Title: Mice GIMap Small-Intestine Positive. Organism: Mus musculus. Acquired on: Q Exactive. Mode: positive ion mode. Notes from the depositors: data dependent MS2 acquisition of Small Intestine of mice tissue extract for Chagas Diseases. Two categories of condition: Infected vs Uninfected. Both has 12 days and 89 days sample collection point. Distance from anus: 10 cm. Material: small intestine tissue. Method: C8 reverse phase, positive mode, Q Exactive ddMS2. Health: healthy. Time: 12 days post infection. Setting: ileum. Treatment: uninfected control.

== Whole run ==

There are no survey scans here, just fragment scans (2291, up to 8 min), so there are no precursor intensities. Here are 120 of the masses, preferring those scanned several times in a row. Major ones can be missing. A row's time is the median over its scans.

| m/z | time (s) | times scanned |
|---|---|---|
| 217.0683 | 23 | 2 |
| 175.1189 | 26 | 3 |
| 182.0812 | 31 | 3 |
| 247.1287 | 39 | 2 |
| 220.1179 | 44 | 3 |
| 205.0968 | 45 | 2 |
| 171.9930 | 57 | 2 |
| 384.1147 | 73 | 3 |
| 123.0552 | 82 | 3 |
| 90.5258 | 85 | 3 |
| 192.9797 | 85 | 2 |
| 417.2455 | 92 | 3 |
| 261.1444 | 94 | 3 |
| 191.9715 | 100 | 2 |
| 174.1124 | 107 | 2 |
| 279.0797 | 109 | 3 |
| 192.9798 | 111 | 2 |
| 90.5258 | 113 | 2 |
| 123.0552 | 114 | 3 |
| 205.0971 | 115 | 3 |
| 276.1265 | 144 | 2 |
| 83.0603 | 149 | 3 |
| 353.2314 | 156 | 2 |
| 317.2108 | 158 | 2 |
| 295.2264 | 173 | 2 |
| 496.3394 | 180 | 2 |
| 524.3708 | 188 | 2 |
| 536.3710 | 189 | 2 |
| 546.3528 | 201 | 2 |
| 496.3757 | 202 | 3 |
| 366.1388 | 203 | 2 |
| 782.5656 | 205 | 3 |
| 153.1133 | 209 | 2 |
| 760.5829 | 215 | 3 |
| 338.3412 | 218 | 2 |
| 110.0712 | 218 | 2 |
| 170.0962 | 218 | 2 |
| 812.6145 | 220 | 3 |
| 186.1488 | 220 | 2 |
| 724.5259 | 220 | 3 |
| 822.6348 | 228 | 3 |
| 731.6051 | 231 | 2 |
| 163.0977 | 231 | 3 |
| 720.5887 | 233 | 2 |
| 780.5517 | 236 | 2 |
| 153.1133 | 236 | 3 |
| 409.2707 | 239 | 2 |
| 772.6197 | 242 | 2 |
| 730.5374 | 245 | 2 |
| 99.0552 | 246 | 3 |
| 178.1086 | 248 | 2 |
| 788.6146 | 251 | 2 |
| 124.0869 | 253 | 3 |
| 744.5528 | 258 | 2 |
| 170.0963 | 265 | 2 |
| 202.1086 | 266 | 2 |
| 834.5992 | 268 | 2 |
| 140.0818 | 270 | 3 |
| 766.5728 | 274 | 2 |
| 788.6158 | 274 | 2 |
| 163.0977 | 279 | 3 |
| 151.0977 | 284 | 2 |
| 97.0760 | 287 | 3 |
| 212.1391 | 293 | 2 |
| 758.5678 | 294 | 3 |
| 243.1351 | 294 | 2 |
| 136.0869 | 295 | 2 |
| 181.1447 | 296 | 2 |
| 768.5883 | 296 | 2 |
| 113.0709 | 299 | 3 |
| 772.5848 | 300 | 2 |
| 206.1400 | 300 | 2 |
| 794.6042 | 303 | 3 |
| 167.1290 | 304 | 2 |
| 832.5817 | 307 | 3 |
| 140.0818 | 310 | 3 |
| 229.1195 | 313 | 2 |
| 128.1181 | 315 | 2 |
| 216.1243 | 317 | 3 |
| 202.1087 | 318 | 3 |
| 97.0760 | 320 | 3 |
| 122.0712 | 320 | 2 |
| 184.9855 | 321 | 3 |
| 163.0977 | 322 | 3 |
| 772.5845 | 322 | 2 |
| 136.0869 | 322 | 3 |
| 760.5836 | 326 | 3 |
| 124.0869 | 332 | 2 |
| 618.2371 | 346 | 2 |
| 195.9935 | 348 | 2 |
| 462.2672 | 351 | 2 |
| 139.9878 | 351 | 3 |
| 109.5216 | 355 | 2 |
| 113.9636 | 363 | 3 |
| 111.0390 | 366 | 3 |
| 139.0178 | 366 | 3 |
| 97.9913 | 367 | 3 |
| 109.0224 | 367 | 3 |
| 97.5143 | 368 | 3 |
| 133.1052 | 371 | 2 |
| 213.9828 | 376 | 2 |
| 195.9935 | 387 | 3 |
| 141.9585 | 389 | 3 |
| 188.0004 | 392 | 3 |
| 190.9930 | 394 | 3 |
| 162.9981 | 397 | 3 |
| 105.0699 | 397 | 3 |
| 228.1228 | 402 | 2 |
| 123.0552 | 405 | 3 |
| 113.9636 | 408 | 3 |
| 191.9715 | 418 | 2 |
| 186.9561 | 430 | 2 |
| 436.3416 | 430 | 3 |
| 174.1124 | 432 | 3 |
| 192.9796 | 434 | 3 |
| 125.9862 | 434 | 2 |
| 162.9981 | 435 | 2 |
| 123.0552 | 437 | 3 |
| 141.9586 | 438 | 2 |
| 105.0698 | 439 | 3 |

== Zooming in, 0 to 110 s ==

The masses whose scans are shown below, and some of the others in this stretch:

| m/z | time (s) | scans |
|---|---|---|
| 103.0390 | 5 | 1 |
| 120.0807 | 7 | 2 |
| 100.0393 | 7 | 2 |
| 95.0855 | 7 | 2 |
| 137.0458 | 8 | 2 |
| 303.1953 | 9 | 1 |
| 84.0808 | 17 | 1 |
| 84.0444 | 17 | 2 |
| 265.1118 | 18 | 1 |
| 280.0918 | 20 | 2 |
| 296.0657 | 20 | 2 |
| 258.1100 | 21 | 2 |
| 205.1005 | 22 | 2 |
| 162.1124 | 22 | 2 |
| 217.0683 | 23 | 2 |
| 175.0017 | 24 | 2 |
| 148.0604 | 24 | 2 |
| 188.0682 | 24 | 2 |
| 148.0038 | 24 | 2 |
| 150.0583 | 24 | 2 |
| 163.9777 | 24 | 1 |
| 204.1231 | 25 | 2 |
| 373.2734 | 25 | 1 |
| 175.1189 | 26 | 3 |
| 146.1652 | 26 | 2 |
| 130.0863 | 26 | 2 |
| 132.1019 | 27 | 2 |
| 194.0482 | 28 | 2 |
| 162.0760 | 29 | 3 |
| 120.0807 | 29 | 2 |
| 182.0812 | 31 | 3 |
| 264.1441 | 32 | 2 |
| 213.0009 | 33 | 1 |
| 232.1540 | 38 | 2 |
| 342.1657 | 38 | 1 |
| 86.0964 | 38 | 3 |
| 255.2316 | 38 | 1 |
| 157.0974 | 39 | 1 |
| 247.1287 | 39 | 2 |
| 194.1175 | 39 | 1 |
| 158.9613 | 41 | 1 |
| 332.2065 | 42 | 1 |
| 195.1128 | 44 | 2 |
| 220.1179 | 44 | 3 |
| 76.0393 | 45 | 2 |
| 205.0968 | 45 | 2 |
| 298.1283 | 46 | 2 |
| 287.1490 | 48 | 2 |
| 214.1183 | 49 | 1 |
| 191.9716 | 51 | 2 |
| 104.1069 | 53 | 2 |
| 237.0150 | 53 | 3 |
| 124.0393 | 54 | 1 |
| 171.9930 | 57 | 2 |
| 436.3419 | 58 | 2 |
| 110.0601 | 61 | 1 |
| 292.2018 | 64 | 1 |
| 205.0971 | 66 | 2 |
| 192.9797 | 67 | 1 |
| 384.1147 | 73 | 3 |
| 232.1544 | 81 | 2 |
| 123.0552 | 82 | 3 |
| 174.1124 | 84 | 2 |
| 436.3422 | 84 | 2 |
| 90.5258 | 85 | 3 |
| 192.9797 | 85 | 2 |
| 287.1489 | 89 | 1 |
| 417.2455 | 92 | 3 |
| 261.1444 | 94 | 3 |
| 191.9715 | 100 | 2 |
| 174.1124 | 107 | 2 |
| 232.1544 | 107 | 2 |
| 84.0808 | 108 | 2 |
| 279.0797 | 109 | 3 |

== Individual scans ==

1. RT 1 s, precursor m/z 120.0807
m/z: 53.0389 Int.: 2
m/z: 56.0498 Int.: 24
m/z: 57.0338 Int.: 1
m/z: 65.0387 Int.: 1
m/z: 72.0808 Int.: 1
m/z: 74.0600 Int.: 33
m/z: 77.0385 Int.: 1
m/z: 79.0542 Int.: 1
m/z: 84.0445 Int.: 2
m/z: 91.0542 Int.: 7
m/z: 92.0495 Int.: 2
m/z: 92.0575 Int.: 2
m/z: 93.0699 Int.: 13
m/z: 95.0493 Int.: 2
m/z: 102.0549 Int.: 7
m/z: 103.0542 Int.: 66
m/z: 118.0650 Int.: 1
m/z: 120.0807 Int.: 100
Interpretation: Composition C8H10N+; not identified further.
Peak formulas, by exact mass: m/z 56.0498 C3H6N+ (loss of C5H4); m/z 91.0542 C7H7+ (loss of CH3N); m/z 93.0699 C7H9+ (loss of HCN); m/z 103.0542 C8H7+ (loss of NH3); m/z 120.0807 C8H10N+ precursor

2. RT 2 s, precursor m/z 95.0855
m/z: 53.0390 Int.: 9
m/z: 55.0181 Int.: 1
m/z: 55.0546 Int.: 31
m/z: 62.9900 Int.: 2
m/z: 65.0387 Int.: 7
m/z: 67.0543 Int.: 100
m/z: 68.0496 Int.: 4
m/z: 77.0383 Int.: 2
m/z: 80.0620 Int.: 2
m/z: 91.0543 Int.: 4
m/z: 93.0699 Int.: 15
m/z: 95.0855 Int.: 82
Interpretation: Composition C7H11+; not identified further. May be an in-source fragment.
Peak formulas, by exact mass: m/z 53.0390 C4H5+ (loss of C3H6); m/z 55.0546 C4H7+ (loss of C3H4); m/z 65.0387 C5H5+ (loss of C2H6); m/z 67.0543 C5H7+ (loss of C2H4); m/z 95.0855 C7H11+ precursor

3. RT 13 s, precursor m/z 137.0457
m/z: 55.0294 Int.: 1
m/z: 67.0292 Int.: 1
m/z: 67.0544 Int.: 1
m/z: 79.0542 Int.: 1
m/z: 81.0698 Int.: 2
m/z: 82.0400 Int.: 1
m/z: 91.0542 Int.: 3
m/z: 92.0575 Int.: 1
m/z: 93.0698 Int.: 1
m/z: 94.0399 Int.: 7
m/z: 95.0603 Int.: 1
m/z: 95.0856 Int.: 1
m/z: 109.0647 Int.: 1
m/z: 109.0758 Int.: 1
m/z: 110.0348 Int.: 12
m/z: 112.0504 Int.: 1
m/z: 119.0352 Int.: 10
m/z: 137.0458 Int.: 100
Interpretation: Best structure, with high confidence: Hypoxanthine, Oc1ncnc2nc[nH]c12 (C5H4N4O, [M+H]+). Class: Imidazopyrimidines.
Structure candidates for C5H4N4O [M+H]+, most likely first: Hypoxanthine, Oc1ncnc2nc[nH]c12, p=0.90; something else, p=0.10
Peak formulas, by exact mass: m/z 55.0294 C2H3N2+ (loss of C3H2N2O); m/z 67.0292 C3H3N2+ (loss of C2H2N2O); m/z 82.0400 C3H4N3+ (loss of C2HNO); m/z 94.0399 C4H4N3+ (loss of HNCO); m/z 110.0348 C4H4N3O+ (loss of HCN); m/z 119.0352 C5H3N4+ (loss of H2O); m/z 137.0458 C5H5N4O+ precursor

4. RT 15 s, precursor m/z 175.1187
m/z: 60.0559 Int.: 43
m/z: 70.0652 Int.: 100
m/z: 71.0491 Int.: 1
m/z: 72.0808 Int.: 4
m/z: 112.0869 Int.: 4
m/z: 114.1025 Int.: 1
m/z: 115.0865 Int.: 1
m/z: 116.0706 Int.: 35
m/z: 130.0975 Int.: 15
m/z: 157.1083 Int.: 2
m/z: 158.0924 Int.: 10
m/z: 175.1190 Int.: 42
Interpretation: C6H14N4O2, seen as [M+H]+. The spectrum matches Arginine, N=C(N)NCCCC(N)C(=O)O (MSI level 2). (Carboxylic acids and derivatives).
Peak formulas, by exact mass: m/z 70.0652 C4H8N+; m/z 71.0491 C4H7O+; m/z 72.0808 C4H10N+; m/z 112.0869 C5H10N3+ (loss of CH5NO2); m/z 115.0865 C5H11N2O+ (loss of CH4N2O); m/z 116.0706 C5H10NO2+ (piece *CCCC(N)C(=O)O); m/z 130.0975 C5H12N3O+ (loss of CH3NO); m/z 158.0924 C6H12N3O2+ (loss of NH3); m/z 175.1190 C6H15N4O2+ precursor

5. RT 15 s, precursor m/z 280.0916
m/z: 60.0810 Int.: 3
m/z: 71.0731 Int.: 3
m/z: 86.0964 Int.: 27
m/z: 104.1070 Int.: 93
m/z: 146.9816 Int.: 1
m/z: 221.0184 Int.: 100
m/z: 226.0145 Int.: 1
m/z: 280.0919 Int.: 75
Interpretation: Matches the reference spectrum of Glycero-3-phosphocholine. Formula C8H20NO6P, ion [M+Na]+, structure C[N+](C)(C)CCOP(=O)([O-])OCC(O)CO. Compound class: Lipids and lipid-like molecules > Glycerophospholipids.
Peak formulas, by exact mass: m/z 60.0810 C3H10N+ protonated trimethylamine; m/z 86.0964 C5H12N+; m/z 104.1070 C5H14NO+ choline; m/z 146.9816 C2H5NaO4P+; m/z 221.0184 C5H11NaO6P+ (piece *CCOP(=O)([O-])OCC(O)CO); m/z 280.0919 C8H20NNaO6P+ precursor

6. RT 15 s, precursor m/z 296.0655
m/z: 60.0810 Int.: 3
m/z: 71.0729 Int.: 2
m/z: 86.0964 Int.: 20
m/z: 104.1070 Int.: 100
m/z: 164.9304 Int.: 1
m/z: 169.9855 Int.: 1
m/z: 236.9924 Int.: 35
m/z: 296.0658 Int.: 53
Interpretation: Elutes with scan 5, and together they fit one molecule, C8H20NO6P, as [M+Na]+ there and [M+K]+ here. Best structure, with high confidence: Glycero-3-phosphocholine, C[N+](C)(C)CCOP(=O)([O-])OCC(O)CO (C8H20NO6P, [M+K]+). Class: Glycerophospholipids.
Structure candidates for C8H20NO6P [M+K]+, most likely first: Glycero-3-phosphocholine, C[N+](C)(C)CCOP(=O)([O-])OCC(O)CO, p=0.95; something else, p=0.05
Peak formulas, by exact mass: m/z 86.0964 C5H12N+; m/z 104.1070 C5H14NO+ choline; m/z 236.9924 C5H11KO6P+ (piece *CCOP(=O)([O-])OCC(O)CO); m/z 296.0658 C8H20KNO6P+ precursor

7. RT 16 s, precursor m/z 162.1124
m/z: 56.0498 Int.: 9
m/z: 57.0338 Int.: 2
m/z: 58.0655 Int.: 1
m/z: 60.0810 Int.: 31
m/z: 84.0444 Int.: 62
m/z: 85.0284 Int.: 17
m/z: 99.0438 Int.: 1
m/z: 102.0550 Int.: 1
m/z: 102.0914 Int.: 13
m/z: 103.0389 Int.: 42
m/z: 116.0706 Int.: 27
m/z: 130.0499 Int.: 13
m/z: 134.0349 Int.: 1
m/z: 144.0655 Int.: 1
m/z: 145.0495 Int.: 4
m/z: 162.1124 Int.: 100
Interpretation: Composition C7H16NO3+; not identified further. Class: Organonitrogen compounds.
Peak formulas, by exact mass: m/z 56.0498 C3H6N+; m/z 60.0810 C3H10N+; m/z 84.0444 C4H6NO+; m/z 85.0284 C4H5O2+; m/z 102.0914 C5H12NO+ (loss of C2H4O2); m/z 103.0389 C4H7O3+ (loss of C3H9N); m/z 116.0706 C5H10NO2+ (loss of C2H6O); m/z 162.1124 C7H16NO3+ precursor

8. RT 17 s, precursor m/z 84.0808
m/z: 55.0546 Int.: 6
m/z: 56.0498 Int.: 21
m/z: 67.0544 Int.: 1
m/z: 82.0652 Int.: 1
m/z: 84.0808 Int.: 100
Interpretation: Composition C5H10N+; not identified further.
Structure candidates, most likely first: Prolinol, OCC1CCCN1 as [M+H-H2O]+, p=0.07; piperidin-3-ol, OC1CCCNC1 as [M+H-H2O]+, p=0.07; Tetrahydropyridine, C1=CNCCC1 as [M+H]+, p=0.05; something else, p=0.81
Peak formulas, by exact mass: m/z 55.0546 C4H7+ (loss of CH3N); m/z 56.0498 C3H6N+ (loss of C2H4); m/z 67.0544 C5H7+ (loss of NH3); m/z 84.0808 C5H10N+ precursor

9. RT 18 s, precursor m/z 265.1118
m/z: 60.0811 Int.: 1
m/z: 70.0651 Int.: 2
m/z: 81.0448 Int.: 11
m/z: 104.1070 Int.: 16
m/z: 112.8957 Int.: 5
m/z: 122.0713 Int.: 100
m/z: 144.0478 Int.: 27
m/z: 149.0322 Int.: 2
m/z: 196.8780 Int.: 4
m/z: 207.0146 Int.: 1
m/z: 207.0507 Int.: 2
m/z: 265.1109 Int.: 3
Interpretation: Composition C12H17N4OS+; not identified further. Class: Diazines.
Peak formulas, by exact mass: m/z 81.0448 C4H5N2+; m/z 122.0713 C6H8N3+; m/z 144.0478 C6H10NOS+; m/z 265.1109 C12H17N4OS+ precursor

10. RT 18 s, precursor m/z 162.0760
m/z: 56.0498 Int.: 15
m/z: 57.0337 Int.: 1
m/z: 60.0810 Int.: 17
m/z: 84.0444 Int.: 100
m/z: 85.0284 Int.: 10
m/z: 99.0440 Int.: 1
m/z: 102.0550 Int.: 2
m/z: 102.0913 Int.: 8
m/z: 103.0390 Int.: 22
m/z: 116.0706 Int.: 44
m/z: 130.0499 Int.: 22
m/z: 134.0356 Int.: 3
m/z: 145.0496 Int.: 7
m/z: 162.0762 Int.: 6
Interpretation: Putatively Glutamic acid gamma methyl ester (C6H11NO4, [M+H]+): COC(=O)CCC(N)C(=O)O.
Peak formulas, by exact mass: m/z 56.0498 C3H6N+; m/z 57.0337 C3H5O+; m/z 84.0444 C4H6NO+ (loss of C2H6O3); m/z 85.0284 C4H5O2+ (loss of C2H7NO2); m/z 99.0440 C5H7O2+ (loss of CH5NO2); m/z 102.0550 C4H8NO2+ (piece *CCC(N)C(=O)O); m/z 103.0390 C4H7O3+ (loss of C2H5NO); m/z 116.0706 C5H10NO2+ (loss of CH2O2); m/z 130.0499 C5H8NO3+ (loss of CH4O); m/z 145.0496 C6H9O4+ (loss of NH3); m/z 162.0762 C6H12NO4+ precursor

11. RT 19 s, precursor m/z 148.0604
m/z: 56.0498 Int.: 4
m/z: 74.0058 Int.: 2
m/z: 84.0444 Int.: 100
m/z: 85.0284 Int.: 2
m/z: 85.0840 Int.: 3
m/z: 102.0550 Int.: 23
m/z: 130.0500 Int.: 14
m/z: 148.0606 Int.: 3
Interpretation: [M+H]+, C5H9NO4, NC(CCC(=O)O)C(=O)O, glutamic acid [level 2]. Belongs to Carboxylic acids and derivatives.
Peak formulas, by exact mass: m/z 56.0498 C3H6N+ (loss of C2H4O4); m/z 84.0444 C4H6NO+ (loss of CH2O2 + H2O); m/z 85.0284 C4H5O2+ (loss of CH5NO2); m/z 102.0550 C4H8NO2+ (loss of CH2O2); m/z 130.0500 C5H8NO3+ (loss of H2O); m/z 148.0606 C5H10NO4+ precursor

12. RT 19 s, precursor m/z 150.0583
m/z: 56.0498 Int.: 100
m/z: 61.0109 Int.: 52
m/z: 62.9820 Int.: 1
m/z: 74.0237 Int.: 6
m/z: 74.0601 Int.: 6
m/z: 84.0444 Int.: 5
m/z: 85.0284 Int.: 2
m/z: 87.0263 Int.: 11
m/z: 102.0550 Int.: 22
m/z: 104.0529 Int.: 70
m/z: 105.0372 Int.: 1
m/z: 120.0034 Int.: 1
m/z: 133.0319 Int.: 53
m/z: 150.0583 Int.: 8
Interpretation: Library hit: Methionine; C5H11NO2S; [M+H]+; CSCCC(N)C(=O)O.
Peak formulas, by exact mass: m/z 56.0498 C3H6N+ (loss of C2H6O2S); m/z 61.0109 C2H5S+ (loss of C3H7NO2); m/z 74.0237 C2H4NO2+ (loss of C3H8S); m/z 74.0601 C3H8NO+ (loss of C2H4OS); m/z 84.0444 C4H6NO+; m/z 85.0284 C4H5O2+; m/z 87.0263 C4H7S+ (loss of CH5NO2); m/z 102.0550 C4H8NO2+ (loss of CH4S); m/z 104.0529 C4H10NS+ (loss of CH2O2); m/z 105.0372 C4H9OS+ (loss of CH3NO); m/z 133.0319 C5H9O2S+ (loss of NH3); m/z 150.0583 C5H12NO2S+ precursor

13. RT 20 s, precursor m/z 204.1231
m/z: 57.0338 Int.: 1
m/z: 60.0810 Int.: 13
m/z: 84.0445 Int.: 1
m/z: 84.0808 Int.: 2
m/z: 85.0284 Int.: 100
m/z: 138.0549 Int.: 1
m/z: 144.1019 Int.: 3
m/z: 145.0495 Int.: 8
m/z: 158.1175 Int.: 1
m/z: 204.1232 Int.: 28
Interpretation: Putatively Acetylcarnitine (C9H17NO4, [M+H]+): CC(=O)OC(CC(=O)[O-])C[N+](C)(C)C.
Peak formulas, by exact mass: m/z 57.0338 C3H5O+; m/z 60.0810 C3H10N+ protonated trimethylamine; m/z 84.0808 C5H10N+; m/z 85.0284 C4H5O2+ acylcarnitine marker; m/z 144.1019 C7H14NO2+ (loss of C2H4O2); m/z 145.0495 C6H9O4+ (loss of C3H9N); m/z 204.1232 C9H18NO4+ precursor

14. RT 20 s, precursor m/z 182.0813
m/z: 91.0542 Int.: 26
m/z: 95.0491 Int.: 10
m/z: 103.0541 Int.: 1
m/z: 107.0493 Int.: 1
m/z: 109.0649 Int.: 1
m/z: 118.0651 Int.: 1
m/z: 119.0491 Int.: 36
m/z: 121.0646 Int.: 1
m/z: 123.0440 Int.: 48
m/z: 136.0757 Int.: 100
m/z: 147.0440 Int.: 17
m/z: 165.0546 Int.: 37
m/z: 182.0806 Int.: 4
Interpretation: C9H11NO3, seen as [M+H]+. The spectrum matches Tyrosine, NC(Cc1ccc(O)cc1)C(=O)O (MSI level 2). Belongs to Carboxylic acids and derivatives.
Peak formulas, by exact mass: m/z 91.0542 C7H7+ (loss of C2H5NO3); m/z 95.0491 C6H7O+ (loss of C3H5NO2); m/z 103.0541 C8H7+ (loss of CH5NO3); m/z 107.0493 C7H7O+ (loss of C2H5NO2); m/z 109.0649 C7H9O+ (loss of C2H3NO2); m/z 118.0651 C8H8N+ (loss of CH2O2 + H2O); m/z 119.0491 C8H7O+ (loss of CH5NO2); m/z 121.0646 C8H9O+ (loss of CH3NO2); m/z 123.0440 C7H7O2+ (loss of C2H5NO); m/z 136.0757 C8H10NO+ (loss of CH2O2); m/z 147.0440 C9H7O2+ (loss of H2O + NH3); m/z 165.0546 C9H9O3+ (loss of NH3); m/z 182.0806 C9H12NO3+ precursor

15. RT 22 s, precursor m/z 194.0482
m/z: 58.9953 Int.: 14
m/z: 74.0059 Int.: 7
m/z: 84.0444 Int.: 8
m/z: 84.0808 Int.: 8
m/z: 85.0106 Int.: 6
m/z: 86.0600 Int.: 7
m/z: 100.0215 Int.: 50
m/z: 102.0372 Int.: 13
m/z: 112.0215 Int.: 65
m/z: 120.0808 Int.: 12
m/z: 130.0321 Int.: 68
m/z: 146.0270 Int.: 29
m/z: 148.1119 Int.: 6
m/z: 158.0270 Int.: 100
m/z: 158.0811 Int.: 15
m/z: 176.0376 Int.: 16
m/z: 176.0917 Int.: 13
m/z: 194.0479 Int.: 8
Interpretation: Likely formula C6H11NO4S ([M+H]+, ion C6H12NO4S+). Class: Carboxylic acids and derivatives.
Structure candidates for C6H11NO4S [M+H]+, most likely first: 2-(1,2-dihydroxyethyl)-1,3-thiazolidine-4-carboxylic acid, O=C(O)C1CSC(C(O)CO)N1, p=0.16; something else, p=0.84
Peak formulas, by exact mass: m/z 58.9953 C2H3S+; m/z 74.0059 C2H4NS+; m/z 84.0444 C4H6NO+; m/z 84.0808 C5H10N+; m/z 85.0106 C4H5S+; m/z 86.0600 C4H8NO+; m/z 100.0215 C4H6NS+ (loss of C2H6O4); m/z 102.0372 C4H8NS+ (loss of C2H4O4); m/z 112.0215 C5H6NS+; m/z 130.0321 C5H8NOS+ (loss of CH2O2 + H2O); m/z 146.0270 C5H8NO2S+ (loss of CH4O2); m/z 158.0270 C6H8NO2S+ (loss of 2 H2O); m/z 176.0376 C6H10NO3S+ (loss of H2O); m/z 194.0479 C6H12NO4S+ precursor

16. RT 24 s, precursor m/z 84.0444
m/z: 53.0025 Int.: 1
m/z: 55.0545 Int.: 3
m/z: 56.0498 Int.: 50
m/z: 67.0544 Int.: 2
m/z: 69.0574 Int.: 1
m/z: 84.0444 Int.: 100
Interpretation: Composition C4H6NO+; not identified further. May be an in-source fragment.
Peak formulas, by exact mass: m/z 56.0498 C3H6N+ (loss of CO); m/z 84.0444 C4H6NO+ precursor

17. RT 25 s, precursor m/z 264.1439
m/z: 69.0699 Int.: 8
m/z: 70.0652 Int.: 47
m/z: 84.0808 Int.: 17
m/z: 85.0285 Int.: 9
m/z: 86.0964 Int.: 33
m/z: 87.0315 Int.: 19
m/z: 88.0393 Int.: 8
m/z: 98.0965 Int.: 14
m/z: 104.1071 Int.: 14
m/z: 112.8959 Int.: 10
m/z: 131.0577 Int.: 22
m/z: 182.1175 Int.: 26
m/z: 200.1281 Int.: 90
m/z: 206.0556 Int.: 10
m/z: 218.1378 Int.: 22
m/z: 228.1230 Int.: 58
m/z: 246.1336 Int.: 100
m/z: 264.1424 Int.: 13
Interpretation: Likely formula C11H21NO6 ([M+H]+, ion C11H22NO6+). Class: Carboxylic acids and derivatives.
Structure candidates for C11H21NO6 [M+H]+, most likely first: CC(C)CC(NCC(=O)C(O)C(O)CO)C(=O)O, p=0.42; CC(C)CC(NCC1(O)OCC(O)C1O)C(=O)O (in silico), p=0.06; CCC(C)C(NCC(=O)C(O)C(O)CO)C(=O)O, p=0.04; something else, p=0.48
Peak formulas, by exact mass: m/z 69.0699 C5H9+; m/z 70.0652 C4H8N+; m/z 84.0808 C5H10N+; m/z 85.0285 C4H5O2+; m/z 86.0964 C5H12N+; m/z 88.0393 C3H6NO2+; m/z 98.0965 C6H12N+; m/z 104.1071 C5H14NO+; m/z 182.1175 C10H16NO2+; m/z 200.1281 C10H18NO3+ (loss of CH2O2 + H2O); m/z 218.1378 C10H20NO4+ (loss of CH2O2); m/z 228.1230 C11H18NO4+ (loss of 2 H2O); m/z 246.1336 C11H20NO5+ (loss of H2O); m/z 264.1424 C11H22NO6+ precursor

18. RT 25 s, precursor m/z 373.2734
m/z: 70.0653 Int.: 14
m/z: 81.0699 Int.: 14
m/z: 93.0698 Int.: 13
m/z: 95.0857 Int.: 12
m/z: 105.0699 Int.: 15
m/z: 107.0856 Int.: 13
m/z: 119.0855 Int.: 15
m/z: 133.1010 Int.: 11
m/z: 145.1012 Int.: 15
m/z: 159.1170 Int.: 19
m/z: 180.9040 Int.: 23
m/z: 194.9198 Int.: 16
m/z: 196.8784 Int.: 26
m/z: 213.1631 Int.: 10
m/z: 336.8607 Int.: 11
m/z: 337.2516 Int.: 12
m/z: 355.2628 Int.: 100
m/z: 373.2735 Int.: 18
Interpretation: The ion is best explained as C24H37O3+.
Peak formulas, by exact mass: m/z 81.0699 C6H9+; m/z 93.0698 C7H9+; m/z 95.0857 C7H11+; m/z 105.0699 C8H9+; m/z 107.0856 C8H11+; m/z 119.0855 C9H11+; m/z 133.1010 C10H13+; m/z 145.1012 C11H13+; m/z 159.1170 C12H15+; m/z 213.1631 C16H21+; m/z 337.2516 C24H33O+ (loss of 2 H2O); m/z 355.2628 C24H35O2+ (loss of H2O); m/z 373.2735 C24H37O3+ precursor

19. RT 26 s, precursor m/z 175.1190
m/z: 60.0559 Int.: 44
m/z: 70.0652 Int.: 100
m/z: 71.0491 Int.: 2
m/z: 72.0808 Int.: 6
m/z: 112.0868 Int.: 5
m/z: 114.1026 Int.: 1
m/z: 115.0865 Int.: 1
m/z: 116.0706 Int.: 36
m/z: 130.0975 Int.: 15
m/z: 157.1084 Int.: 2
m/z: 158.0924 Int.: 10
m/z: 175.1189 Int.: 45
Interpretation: Arginine, C6H14N4O2, [M+H]+, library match (level 2). SMILES N=C(N)NCCCC(N)C(=O)O.
Peak formulas, by exact mass: m/z 70.0652 C4H8N+; m/z 71.0491 C4H7O+; m/z 72.0808 C4H10N+; m/z 112.0868 C5H10N3+ (loss of CH5NO2); m/z 115.0865 C5H11N2O+ (loss of CH4N2O); m/z 116.0706 C5H10NO2+ (piece *CCCC(N)C(=O)O); m/z 130.0975 C5H12N3O+ (loss of CH3NO); m/z 158.0924 C6H12N3O2+ (loss of NH3); m/z 175.1189 C6H15N4O2+ precursor

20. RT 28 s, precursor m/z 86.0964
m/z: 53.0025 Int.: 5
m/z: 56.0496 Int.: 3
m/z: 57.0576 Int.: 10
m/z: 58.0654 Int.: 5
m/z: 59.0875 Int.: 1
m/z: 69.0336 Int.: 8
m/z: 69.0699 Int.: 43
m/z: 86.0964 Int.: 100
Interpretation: Composition C5H12N+; not identified further.
Peak formulas, by exact mass: m/z 56.0496 C3H6N+ (loss of C2H6); m/z 58.0654 C3H8N+ (loss of C2H4); m/z 69.0699 C5H9+ (loss of NH3); m/z 86.0964 C5H12N+ precursor

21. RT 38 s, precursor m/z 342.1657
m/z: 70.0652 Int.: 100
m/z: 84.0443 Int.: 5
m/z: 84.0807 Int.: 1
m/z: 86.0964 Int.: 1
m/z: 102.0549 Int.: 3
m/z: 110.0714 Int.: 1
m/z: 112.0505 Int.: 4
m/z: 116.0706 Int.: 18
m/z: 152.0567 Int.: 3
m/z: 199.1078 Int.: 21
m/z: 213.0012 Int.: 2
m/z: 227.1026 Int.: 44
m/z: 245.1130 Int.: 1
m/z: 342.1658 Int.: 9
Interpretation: Likely Pro-Glu-Pro, O=C(O)CCC(NC(=O)C1CCCN1)C(=O)N1CCCC1C(=O)O or a close isomer (C15H23N3O6, [M+H]+).
Peak formulas, by exact mass: m/z 70.0652 C4H8N+; m/z 84.0443 C4H6NO+; m/z 116.0706 C5H10NO2+; m/z 199.1078 C9H15N2O3+; m/z 227.1026 C10H15N2O4+; m/z 342.1658 C15H24N3O6+ precursor

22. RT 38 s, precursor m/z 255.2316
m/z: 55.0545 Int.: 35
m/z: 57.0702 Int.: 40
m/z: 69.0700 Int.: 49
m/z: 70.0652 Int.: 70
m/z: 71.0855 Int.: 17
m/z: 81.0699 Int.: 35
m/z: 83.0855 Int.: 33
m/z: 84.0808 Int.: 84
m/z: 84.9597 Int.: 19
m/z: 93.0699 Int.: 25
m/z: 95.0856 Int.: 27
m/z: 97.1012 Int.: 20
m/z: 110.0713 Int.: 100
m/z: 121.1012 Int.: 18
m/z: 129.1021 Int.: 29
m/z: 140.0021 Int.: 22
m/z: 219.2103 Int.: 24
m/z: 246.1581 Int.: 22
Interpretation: Neutral losses: 2 H2O to 219.2103. Fragments with one fitting formula: 97.1012 C7H13+, 95.0856 C7H11+, 83.0855 C6H11+, 81.0699 C6H9+, 71.0855 C5H11+, 69.0700 C5H9+, 57.0702 C4H9+, 55.0545 C4H7+.

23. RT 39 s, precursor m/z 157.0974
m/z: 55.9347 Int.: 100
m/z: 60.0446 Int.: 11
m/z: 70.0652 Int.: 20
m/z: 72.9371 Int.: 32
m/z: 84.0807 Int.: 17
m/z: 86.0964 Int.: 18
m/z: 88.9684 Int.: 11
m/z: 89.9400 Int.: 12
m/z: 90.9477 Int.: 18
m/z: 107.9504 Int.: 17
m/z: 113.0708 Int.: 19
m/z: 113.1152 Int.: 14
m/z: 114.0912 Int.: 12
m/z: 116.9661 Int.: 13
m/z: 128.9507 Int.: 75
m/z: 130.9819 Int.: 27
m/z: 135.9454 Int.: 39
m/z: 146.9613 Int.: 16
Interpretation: Tentative composition C7H13N2O2+. This scan alone may not settle the call. Much of the strong signal is not assigned to this ion.

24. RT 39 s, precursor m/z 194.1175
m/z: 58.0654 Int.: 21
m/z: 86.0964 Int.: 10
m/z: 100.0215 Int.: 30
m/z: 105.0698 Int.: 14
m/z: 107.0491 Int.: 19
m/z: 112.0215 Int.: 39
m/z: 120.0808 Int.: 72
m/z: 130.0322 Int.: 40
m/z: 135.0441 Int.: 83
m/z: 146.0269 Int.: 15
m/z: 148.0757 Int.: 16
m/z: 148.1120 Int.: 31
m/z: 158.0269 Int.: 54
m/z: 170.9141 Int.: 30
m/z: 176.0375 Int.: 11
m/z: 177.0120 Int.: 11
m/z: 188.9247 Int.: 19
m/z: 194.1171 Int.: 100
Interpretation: Likely formula C11H15NO2 ([M+H]+, ion C11H16NO2+).
Peak formulas, by exact mass: m/z 58.0654 C3H8N+; m/z 86.0964 C5H12N+; m/z 105.0698 C8H9+ (loss of C3H7NO2); m/z 107.0491 C7H7O+ (loss of C4H9NO); m/z 120.0808 C8H10N+ (loss of C3H6O2); m/z 135.0441 C8H7O2+ (loss of C3H9N); m/z 148.0757 C9H10NO+ (loss of C2H6O); m/z 148.1120 C10H14N+ (loss of CH2O2); m/z 194.1171 C11H16NO2+ precursor

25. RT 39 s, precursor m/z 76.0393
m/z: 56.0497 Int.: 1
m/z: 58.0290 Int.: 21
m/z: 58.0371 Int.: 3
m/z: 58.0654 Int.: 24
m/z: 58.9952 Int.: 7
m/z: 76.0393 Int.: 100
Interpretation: Likely formula C2H5NO2 ([M+H]+, ion C2H6NO2+).

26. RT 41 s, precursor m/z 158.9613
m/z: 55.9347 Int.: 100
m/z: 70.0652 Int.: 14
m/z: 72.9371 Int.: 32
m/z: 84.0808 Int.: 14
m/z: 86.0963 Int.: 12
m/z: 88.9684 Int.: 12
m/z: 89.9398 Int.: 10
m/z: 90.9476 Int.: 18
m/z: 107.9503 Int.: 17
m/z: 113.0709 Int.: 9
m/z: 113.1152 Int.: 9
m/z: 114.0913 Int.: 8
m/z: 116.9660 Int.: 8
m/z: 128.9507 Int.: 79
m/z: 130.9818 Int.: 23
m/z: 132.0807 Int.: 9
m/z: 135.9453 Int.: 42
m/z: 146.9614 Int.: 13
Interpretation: Likely salt cluster ion.

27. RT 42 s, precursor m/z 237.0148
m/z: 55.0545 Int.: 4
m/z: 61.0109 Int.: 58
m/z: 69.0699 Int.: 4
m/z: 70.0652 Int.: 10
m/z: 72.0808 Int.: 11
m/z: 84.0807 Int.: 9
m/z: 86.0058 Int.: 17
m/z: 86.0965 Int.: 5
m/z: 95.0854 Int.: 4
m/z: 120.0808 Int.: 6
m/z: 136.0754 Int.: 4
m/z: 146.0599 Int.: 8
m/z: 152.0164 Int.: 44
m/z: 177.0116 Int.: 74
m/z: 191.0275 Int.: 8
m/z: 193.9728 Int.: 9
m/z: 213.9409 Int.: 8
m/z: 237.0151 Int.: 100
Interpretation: [M+H]+ of C10H8N2OS2; best candidate, uncertain: 2-(4,5-dihydro-1,3-thiazol-2-yl)-1,3-benzothiazol-6-ol, Oc1ccc2nc(C3=NCCS3)sc2c1.
Structure candidates for C10H8N2OS2 [M+H]+, most likely first: 2-(4,5-dihydro-1,3-thiazol-2-yl)-1,3-benzothiazol-6-ol, Oc1ccc2nc(C3=NCCS3)sc2c1, p=0.51; something else, p=0.49
Peak formulas, by exact mass: m/z 61.0109 C2H5S+; m/z 86.0058 C3H4NS+; m/z 146.0599 C9H8NO+ (loss of CHNS2); m/z 152.0164 C7H6NOS+ (loss of C3H3NS); m/z 177.0116 C8H5N2OS+ (loss of C2H4S); m/z 191.0275 C9H7N2OS+ (loss of CH2S); m/z 237.0151 C10H9N2OS2+ precursor

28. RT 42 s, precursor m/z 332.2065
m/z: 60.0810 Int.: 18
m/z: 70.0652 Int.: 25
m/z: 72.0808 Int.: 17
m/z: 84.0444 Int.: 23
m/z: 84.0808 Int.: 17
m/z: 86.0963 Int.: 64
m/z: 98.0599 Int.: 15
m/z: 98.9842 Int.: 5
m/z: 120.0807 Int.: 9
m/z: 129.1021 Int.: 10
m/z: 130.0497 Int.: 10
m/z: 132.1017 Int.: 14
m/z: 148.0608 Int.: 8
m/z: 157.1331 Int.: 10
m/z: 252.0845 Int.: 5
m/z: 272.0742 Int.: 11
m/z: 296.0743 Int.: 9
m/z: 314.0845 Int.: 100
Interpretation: Likely formula C16H29NO6 ([M+H]+, ion C16H30NO6+).
Structure candidates for C16H29NO6 [M+H]+, most likely first: 3-hydroxyundecanoyl glutamic acid, CCCCCCCCC(O)CC(=O)NC(CCC(=O)O)C(=O)O (in silico), p=0.16; something else, p=0.84
Peak formulas, by exact mass: m/z 60.0810 C3H10N+; m/z 70.0652 C4H8N+; m/z 72.0808 C4H10N+; m/z 84.0444 C4H6NO+; m/z 84.0808 C5H10N+; m/z 86.0963 C5H12N+; m/z 98.0599 C5H8NO+; m/z 120.0807 C8H10N+; m/z 130.0497 C5H8NO3+; m/z 132.1017 C6H14NO2+; m/z 148.0608 C5H10NO4+

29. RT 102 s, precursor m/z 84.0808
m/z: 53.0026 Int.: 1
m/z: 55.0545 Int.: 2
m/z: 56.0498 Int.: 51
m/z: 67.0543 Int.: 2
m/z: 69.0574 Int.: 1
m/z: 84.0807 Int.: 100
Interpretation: Composition C5H10N+; not identified further. This scan alone may not settle the call.
Peak formulas, by exact mass: m/z 55.0545 C4H7+ (loss of CH3N); m/z 56.0498 C3H6N+ (loss of C2H4); m/z 67.0543 C5H7+ (loss of NH3); m/z 84.0807 C5H10N+ precursor

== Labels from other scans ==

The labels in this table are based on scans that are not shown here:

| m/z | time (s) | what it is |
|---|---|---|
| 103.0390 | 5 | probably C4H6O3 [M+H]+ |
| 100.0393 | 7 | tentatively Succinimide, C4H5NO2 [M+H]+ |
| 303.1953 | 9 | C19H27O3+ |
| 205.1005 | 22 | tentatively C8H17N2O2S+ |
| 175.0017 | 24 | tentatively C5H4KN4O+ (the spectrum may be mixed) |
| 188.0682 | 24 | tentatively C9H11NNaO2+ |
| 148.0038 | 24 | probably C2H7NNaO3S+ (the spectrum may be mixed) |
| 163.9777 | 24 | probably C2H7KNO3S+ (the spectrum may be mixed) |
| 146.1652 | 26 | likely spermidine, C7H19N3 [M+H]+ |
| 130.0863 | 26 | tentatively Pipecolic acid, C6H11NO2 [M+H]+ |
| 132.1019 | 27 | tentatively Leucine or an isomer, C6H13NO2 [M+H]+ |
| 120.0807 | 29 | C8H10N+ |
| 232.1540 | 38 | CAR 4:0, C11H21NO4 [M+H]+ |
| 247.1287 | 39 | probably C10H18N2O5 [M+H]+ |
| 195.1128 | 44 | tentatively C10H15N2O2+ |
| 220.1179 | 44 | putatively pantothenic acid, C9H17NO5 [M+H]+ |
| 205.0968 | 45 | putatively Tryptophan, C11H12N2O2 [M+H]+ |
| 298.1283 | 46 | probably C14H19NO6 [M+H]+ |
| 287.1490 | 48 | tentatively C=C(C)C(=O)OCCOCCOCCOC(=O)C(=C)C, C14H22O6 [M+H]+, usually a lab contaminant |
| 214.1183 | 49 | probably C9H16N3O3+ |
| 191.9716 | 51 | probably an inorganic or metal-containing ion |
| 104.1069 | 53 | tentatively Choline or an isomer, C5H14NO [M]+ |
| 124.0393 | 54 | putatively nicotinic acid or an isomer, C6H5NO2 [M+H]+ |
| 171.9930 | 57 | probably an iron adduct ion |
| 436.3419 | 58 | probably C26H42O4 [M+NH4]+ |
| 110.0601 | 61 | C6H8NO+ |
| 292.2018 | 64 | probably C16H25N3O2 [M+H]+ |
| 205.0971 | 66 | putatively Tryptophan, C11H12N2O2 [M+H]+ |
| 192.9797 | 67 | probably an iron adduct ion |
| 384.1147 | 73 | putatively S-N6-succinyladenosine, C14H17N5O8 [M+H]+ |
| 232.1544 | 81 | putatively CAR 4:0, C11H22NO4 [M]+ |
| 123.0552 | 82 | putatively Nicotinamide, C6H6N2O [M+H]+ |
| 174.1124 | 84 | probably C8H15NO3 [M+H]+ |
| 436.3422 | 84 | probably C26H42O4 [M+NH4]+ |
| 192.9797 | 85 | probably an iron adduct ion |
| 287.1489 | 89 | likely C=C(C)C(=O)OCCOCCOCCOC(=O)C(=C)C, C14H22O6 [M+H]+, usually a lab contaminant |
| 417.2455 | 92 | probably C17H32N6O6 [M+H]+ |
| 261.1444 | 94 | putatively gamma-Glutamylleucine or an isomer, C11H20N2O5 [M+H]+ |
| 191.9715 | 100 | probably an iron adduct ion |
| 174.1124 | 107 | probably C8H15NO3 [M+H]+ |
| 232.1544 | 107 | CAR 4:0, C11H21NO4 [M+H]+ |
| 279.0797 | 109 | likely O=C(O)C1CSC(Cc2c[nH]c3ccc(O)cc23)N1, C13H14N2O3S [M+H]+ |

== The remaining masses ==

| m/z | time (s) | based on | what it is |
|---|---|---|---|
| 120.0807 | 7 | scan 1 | C8H10N+ |
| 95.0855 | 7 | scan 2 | C7H11+ |
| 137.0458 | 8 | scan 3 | Hypoxanthine, C5H4N4O [M+H]+ |
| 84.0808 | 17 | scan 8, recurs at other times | C5H10N+ (perhaps background, or a peak's tail) |
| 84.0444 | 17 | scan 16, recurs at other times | C4H6NO+ (perhaps background, or a peak's tail) |
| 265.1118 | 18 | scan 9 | C12H17N4OS+ |
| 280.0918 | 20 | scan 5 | putatively Glycero-3-phosphocholine, C8H20NO6P [M+Na]+ |
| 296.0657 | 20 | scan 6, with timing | probably [M+K]+ of the molecule that gives 280.0918 (putatively Glycero-3-phosphocholine) |
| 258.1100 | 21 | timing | probably [M+H]+ of the molecule that gives 280.0918 (putatively Glycero-3-phosphocholine) |
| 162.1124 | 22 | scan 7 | C7H16NO3+ |
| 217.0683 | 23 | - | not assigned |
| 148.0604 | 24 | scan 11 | putatively glutamic acid, C5H9NO4 [M+H]+ |
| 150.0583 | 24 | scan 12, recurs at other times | putatively Methionine, C5H11NO2S [M+H]+ (perhaps background, or a peak's tail) |
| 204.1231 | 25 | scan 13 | putatively Acetylcarnitine, C9H17NO4 [M+H]+ |
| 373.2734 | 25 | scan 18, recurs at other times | C24H37O3+ (perhaps background, or a peak's tail) |
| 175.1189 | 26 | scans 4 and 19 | putatively Arginine, C6H14N4O2 [M+H]+ |
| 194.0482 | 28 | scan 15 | probably C6H11NO4S [M+H]+ |
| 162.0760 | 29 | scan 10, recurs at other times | putatively Glutamic acid gamma methyl ester, C6H11NO4 [M+H]+ (perhaps background, or a peak's tail) |
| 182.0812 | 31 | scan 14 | putatively Tyrosine, C9H11NO3 [M+H]+ |
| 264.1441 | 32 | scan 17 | probably C11H21NO6 [M+H]+ |
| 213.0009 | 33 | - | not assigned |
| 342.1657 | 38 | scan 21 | likely Pro-Glu-Pro or an isomer, C15H23N3O6 [M+H]+ |
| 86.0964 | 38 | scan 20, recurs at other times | C5H12N+ (perhaps background, or a peak's tail) |
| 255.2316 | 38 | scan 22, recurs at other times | not assigned (perhaps background, or a peak's tail) |
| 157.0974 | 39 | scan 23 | tentatively C7H13N2O2+ (the spectrum may be mixed) |
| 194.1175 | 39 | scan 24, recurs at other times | probably C11H15NO2 [M+H]+ (perhaps background, or a peak's tail) |
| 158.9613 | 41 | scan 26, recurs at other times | probably a salt cluster ion (perhaps background, or a peak's tail) |
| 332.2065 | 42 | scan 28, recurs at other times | probably C16H29NO6 [M+H]+ (perhaps background, or a peak's tail) |
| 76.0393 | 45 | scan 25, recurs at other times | probably C2H5NO2 [M+H]+ (perhaps background, or a peak's tail) |
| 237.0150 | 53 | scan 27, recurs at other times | tentatively 2-(4,5-dihydro-1,3-thiazol-2-yl)-1,3-benzothiazol-6-ol, C10H8N2OS2 [M+H]+ (perhaps background, or a peak's tail) |
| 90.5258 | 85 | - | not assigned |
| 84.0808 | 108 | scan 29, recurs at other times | probably C5H10N+ (perhaps background, or a peak's tail) |

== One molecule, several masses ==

- At 20 s, 3 masses probably come from one molecule, putatively Glycero-3-phosphocholine (C8H20NO6P): 280.0918 [M+Na]+, 258.1100 [M+H]+ and 296.0657 [M+K]+.